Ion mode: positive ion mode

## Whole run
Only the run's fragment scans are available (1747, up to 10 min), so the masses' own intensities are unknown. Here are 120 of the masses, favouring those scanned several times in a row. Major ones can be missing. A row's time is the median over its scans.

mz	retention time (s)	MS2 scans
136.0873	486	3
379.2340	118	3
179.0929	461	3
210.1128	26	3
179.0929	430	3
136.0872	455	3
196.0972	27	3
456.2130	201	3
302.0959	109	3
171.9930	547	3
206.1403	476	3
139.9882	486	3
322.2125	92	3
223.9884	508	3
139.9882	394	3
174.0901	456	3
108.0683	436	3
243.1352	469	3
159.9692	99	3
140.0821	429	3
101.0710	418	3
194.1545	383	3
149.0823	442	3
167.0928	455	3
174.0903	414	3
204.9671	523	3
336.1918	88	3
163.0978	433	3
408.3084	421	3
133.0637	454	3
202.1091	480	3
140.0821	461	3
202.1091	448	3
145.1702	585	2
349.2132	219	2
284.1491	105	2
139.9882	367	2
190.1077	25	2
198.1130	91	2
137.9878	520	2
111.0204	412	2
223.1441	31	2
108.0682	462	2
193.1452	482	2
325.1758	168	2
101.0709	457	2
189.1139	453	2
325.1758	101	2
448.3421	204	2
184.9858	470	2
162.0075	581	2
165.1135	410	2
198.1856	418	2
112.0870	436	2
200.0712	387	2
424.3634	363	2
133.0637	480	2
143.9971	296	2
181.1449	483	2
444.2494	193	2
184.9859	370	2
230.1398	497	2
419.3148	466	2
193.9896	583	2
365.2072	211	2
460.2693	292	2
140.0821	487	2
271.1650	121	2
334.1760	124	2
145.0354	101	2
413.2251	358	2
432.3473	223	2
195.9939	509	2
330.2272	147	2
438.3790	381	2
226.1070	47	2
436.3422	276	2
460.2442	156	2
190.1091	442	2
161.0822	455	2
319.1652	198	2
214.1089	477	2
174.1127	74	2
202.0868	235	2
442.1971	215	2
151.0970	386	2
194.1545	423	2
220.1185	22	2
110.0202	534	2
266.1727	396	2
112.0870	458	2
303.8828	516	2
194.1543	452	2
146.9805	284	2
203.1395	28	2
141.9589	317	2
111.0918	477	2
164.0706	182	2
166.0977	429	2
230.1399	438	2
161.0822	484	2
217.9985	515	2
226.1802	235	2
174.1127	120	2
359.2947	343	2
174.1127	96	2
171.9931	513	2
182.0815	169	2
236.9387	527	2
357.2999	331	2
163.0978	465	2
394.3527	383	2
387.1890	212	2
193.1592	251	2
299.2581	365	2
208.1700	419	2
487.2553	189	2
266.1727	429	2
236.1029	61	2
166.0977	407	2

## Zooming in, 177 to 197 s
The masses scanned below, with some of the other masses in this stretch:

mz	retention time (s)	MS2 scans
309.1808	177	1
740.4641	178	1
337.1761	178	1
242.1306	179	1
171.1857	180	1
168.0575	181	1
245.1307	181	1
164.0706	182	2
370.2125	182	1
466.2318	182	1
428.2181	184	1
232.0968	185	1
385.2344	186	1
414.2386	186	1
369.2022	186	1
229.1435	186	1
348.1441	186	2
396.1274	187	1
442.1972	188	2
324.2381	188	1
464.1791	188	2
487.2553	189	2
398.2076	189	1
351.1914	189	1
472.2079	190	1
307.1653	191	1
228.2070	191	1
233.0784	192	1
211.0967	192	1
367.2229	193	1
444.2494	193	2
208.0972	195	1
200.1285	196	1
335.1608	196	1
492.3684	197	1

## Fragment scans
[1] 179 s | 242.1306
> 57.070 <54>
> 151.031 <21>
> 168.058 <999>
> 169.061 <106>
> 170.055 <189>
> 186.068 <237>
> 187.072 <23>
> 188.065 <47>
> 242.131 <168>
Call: [M+H]+ of C13H20ClNO: threo-Dihydrobupropion, CC(NC(C)(C)C)C(O)c1cccc(Cl)c1.
Chance of each structure for C13H20ClNO [M+H]+: 0.96 threo-Dihydrobupropion, CC(NC(C)(C)C)C(O)c1cccc(Cl)c1; 0.04 none of these

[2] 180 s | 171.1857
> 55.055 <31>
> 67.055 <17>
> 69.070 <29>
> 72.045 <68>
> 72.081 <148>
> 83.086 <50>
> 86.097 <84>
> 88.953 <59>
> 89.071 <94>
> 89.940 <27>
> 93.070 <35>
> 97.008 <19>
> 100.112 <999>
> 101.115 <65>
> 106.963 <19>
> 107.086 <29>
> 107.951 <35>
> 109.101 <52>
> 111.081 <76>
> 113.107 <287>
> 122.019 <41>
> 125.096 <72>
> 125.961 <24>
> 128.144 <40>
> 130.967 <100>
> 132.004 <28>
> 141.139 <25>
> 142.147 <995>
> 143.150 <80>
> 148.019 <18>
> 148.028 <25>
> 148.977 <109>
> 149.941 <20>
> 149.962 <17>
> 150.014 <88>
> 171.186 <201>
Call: C10H23N2+; most likely C10H22N2 as [M+H]+. No structure assigned.
Chance of each structure for C10H22N2 [M+H]+: 0.15 N,N,N',N'-tetraethylethene-1,2-diamine, CCN(C=CN(CC)CC)CC; 0.85 none of these

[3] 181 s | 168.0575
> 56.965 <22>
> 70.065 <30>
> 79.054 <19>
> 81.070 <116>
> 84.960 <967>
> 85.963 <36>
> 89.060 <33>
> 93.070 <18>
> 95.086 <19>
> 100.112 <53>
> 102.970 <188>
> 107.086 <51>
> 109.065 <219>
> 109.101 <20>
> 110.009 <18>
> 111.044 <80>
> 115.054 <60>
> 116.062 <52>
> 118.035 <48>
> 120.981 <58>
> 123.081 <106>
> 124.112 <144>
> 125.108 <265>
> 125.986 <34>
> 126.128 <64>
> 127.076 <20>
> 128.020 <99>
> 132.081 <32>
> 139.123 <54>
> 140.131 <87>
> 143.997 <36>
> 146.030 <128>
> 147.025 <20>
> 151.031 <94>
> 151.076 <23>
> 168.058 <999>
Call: Ion formula C9H11ClN+; adduct and structure open. Possibly formed in the source. Much of the strong signal is not assigned to this ion.

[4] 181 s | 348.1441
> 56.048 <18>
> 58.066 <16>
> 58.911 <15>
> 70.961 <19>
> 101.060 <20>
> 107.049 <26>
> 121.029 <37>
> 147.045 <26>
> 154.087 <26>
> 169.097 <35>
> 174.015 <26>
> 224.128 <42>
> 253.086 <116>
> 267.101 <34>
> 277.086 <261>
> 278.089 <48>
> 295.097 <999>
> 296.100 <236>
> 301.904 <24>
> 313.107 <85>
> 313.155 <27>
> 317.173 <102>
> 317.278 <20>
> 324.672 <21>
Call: C18H22NO6+; most likely C18H18O6 as [M+NH4]+. No structure assigned.
Chance of each structure for C18H18O6 [M+NH4]+: 0.09 O=C(O)CCc1ccc(Oc2cc(CCC(=O)O)ccc2O)cc1; 0.08 O=C(O)CCc1ccc(O)c(-c2cc(CCC(=O)O)ccc2O)c1; 0.03 O=C(O)CC(c1cccc(O)c1)C(CC(=O)O)c1cccc(O)c1 (in silico); 0.80 none of these

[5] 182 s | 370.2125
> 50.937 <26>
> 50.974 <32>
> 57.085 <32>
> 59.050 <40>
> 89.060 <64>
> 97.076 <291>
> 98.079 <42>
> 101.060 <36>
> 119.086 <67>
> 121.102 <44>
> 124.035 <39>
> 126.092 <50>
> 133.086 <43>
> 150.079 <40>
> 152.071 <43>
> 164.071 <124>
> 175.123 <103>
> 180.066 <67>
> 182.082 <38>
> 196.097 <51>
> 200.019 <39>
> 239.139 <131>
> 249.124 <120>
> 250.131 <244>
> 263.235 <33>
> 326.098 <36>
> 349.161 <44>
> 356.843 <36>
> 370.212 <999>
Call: Ion formula probably C21H28N3O3+. Another ion of the same compound would help confirm this.

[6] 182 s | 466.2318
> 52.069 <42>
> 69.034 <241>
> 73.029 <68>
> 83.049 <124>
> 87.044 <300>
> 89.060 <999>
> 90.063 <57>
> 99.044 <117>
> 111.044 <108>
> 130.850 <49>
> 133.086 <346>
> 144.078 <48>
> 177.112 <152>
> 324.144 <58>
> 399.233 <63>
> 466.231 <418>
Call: Fragments with one fitting formula: 133.086 C6H13O3+, 89.060 C4H9O2+, 87.044 C4H7O2+, 83.049 C5H7O+, 69.034 C4H5O+. Possible markers: 133.086 (polyethylene glycol unit), 89.060 (polyethylene glycol unit).

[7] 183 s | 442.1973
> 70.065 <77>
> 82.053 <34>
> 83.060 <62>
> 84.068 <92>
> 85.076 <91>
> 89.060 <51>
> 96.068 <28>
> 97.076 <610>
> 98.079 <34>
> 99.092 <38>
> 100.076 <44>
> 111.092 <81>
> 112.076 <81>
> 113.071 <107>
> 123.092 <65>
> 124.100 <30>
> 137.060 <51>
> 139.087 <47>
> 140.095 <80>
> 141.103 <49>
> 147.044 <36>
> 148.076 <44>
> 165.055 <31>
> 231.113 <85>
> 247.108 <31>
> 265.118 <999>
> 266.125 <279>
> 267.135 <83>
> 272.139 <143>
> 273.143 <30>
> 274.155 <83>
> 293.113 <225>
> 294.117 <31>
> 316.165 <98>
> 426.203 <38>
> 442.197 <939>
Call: C23H28N3O6+; most likely C23H27N3O6 as [M+H]+. No structure assigned. This scan alone may not settle the call.

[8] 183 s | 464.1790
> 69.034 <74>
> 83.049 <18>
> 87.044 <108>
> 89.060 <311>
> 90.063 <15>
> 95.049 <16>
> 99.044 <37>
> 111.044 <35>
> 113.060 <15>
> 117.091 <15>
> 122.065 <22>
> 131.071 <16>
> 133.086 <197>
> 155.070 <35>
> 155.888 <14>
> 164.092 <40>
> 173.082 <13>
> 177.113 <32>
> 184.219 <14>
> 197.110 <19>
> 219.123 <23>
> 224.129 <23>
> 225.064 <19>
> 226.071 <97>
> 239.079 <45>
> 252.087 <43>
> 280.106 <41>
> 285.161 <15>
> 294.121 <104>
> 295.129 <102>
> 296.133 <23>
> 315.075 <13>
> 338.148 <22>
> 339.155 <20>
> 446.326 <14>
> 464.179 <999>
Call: Comes out with scan 7, and the two masses fit one molecule, C23H27N3O6, as [M+H]+ there and [M+Na]+ here. That would make the ion C23H27N3NaO6+.

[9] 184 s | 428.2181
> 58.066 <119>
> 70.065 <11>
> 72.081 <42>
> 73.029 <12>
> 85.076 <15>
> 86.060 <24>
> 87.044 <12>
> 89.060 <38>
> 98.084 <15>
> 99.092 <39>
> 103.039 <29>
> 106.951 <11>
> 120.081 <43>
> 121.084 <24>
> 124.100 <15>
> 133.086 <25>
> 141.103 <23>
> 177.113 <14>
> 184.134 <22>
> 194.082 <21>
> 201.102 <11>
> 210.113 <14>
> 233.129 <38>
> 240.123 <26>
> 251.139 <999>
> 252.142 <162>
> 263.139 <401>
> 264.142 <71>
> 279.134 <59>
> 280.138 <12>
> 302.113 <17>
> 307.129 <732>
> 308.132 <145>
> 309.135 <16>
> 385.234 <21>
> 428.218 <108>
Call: C23H30N3O5+; most likely C23H29N3O5 as [M+H]+. No structure assigned.

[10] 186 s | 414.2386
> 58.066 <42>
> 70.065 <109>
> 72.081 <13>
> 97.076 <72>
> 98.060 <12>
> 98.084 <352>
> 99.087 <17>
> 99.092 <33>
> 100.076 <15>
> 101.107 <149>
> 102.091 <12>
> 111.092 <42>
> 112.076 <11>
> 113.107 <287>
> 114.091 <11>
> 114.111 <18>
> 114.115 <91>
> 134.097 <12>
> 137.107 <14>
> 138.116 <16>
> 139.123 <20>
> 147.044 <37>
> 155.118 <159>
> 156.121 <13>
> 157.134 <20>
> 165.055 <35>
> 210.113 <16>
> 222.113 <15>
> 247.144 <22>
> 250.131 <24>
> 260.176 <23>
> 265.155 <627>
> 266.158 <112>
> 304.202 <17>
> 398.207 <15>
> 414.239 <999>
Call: Cc1cccc(C)c1NC(=O)CN1CCN(CC(O)COc2ccccc2O)CC1 or a close isomer (C23H31N3O4, [M+H]+).

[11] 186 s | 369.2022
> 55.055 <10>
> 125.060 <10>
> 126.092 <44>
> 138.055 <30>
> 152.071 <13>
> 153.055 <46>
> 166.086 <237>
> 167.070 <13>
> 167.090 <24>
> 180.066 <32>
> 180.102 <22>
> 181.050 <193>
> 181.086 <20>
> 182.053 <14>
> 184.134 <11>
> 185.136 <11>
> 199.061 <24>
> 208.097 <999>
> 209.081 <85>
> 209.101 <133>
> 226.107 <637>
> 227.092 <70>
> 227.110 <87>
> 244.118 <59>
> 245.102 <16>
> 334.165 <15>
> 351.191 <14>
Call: Assigned ions: 226.107 C11H16NO4+, 208.097 C11H14NO3+, 181.050 C9H9O4+, 166.086 C9H12NO2+. Formula C18H28N2O6 ([M+H]+), rings plus double bonds: 6. No structure assigned.

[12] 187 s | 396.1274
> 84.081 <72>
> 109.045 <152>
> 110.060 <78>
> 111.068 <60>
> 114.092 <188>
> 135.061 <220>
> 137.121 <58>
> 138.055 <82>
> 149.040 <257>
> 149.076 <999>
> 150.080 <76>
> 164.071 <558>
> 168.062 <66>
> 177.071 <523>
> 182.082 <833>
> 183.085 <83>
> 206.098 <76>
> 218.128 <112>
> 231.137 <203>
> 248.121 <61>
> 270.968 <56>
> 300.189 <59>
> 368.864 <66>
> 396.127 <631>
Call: Fragments with one fitting formula: 138.055 C7H8NO2+, 114.092 C6H12NO+, 110.060 C6H8NO+, 84.081 C5H10N+.

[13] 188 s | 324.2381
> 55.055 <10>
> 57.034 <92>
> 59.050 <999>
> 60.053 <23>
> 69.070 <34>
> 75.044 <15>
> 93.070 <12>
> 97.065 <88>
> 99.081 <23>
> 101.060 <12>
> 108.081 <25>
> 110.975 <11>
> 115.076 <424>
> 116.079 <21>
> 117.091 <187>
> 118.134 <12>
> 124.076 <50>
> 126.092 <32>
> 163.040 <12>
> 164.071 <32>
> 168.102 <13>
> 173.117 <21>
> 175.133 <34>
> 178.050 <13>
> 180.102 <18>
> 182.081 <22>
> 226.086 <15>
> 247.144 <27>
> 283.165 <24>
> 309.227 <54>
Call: C15H34NO6+; most likely C15H30O6 as [M+NH4]+. No structure assigned.

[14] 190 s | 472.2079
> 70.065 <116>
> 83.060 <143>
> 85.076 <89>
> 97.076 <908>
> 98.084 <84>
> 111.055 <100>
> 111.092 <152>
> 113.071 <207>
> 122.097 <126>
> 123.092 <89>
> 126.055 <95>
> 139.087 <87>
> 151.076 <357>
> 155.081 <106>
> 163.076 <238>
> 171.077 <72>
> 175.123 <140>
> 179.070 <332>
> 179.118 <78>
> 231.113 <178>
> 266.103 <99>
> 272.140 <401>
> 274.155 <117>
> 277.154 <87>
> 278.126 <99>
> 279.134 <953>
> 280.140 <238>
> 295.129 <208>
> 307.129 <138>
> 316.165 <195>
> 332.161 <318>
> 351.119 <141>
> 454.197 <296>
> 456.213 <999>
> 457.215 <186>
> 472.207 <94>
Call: Neutral losses: H2O to 454.197. C24H30N3O7+; most likely C24H29N3O7 as [M+H]+. No structure assigned.

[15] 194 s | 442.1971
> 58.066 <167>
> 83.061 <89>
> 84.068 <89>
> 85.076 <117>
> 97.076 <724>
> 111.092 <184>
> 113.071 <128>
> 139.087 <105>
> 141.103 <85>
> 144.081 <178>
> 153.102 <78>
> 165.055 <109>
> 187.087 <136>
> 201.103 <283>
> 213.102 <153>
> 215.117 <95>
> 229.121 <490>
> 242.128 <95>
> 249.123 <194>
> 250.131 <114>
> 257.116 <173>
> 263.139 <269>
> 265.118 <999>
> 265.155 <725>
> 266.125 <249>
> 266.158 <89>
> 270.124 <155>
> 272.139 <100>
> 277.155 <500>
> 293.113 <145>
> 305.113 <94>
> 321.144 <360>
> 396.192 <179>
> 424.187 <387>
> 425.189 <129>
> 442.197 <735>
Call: Ion formula C23H28N3O6+; adduct and structure open.

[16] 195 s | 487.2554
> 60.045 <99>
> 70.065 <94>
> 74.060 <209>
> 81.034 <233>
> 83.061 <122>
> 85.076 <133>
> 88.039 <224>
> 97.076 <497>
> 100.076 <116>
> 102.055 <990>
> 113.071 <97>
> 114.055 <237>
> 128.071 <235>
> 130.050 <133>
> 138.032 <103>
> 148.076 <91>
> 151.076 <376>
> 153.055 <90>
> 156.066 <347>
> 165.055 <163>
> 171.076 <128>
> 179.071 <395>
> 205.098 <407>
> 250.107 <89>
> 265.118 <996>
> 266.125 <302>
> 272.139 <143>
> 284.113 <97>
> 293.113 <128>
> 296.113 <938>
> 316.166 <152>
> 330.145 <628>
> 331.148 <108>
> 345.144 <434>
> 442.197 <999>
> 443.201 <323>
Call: Neutral losses: C2H7N to 442.197. Fragments with one fitting formula: 156.066 C7H10NO3+, 151.076 C9H11O2+, 114.055 C5H8NO2+, 102.055 C4H8NO2+, 97.076 C5H9N2+. Formula candidates: C25H35N4O6+ 0.25.

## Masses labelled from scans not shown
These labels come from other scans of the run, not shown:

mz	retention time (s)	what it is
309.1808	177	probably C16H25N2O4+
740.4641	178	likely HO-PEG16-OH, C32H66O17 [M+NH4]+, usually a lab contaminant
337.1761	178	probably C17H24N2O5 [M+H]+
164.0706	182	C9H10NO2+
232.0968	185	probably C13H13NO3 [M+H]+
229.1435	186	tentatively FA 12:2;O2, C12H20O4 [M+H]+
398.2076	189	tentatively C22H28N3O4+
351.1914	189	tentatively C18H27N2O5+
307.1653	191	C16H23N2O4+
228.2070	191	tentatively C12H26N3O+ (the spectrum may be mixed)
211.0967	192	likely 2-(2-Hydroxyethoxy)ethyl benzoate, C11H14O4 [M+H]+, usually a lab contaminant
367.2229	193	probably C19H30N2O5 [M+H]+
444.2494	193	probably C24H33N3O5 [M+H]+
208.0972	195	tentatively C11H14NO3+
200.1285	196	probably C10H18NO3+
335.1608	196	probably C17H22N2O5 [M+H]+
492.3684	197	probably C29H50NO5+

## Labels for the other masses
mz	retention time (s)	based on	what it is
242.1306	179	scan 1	threo-Dihydrobupropion, C13H20ClNO [M+H]+
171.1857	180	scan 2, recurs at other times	probably C10H22N2 [M+H]+ (perhaps background, or a peak's tail)
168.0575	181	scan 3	probably C9H11ClN+ (the spectrum may be mixed)
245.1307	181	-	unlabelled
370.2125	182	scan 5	tentatively C21H28N3O3+
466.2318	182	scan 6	unlabelled
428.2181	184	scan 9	probably C23H29N3O5 [M+H]+
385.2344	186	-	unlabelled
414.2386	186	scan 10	Cc1cccc(C)c1NC(=O)CN1CCN(CC(O)COc2ccccc2O)CC1 or an isomer, C23H31N3O4 [M+H]+
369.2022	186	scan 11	probably C18H28N2O6 [M+H]+
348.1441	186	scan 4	probably C18H18O6 [M+NH4]+
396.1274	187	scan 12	unlabelled
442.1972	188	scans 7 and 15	probably C23H27N3O6 [M+H]+
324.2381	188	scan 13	probably C15H30O6 [M+NH4]+
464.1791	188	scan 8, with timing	probably [M+Na]+ of the molecule that gives 442.1972 (C23H27N3O6)
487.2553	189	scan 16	unlabelled
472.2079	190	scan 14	probably C24H29N3O7 [M+H]+
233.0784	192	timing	probably [M+Na]+ of the molecule that gives 211.0967 (likely 2-(2-Hydroxyethoxy)ethyl benzoate), usually a lab contaminant

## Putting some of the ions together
- At 188 s, 2 masses probably come from one molecule, C23H27N3O6: 442.1972 [M+H]+ and 464.1791 [M+Na]+.
- At 192 s, 2 masses probably come from one molecule, likely 2-(2-Hydroxyethoxy)ethyl benzoate (C11H14O4), usually a lab contaminant: 211.0967 [M+H]+ and 233.0784 [M+Na]+.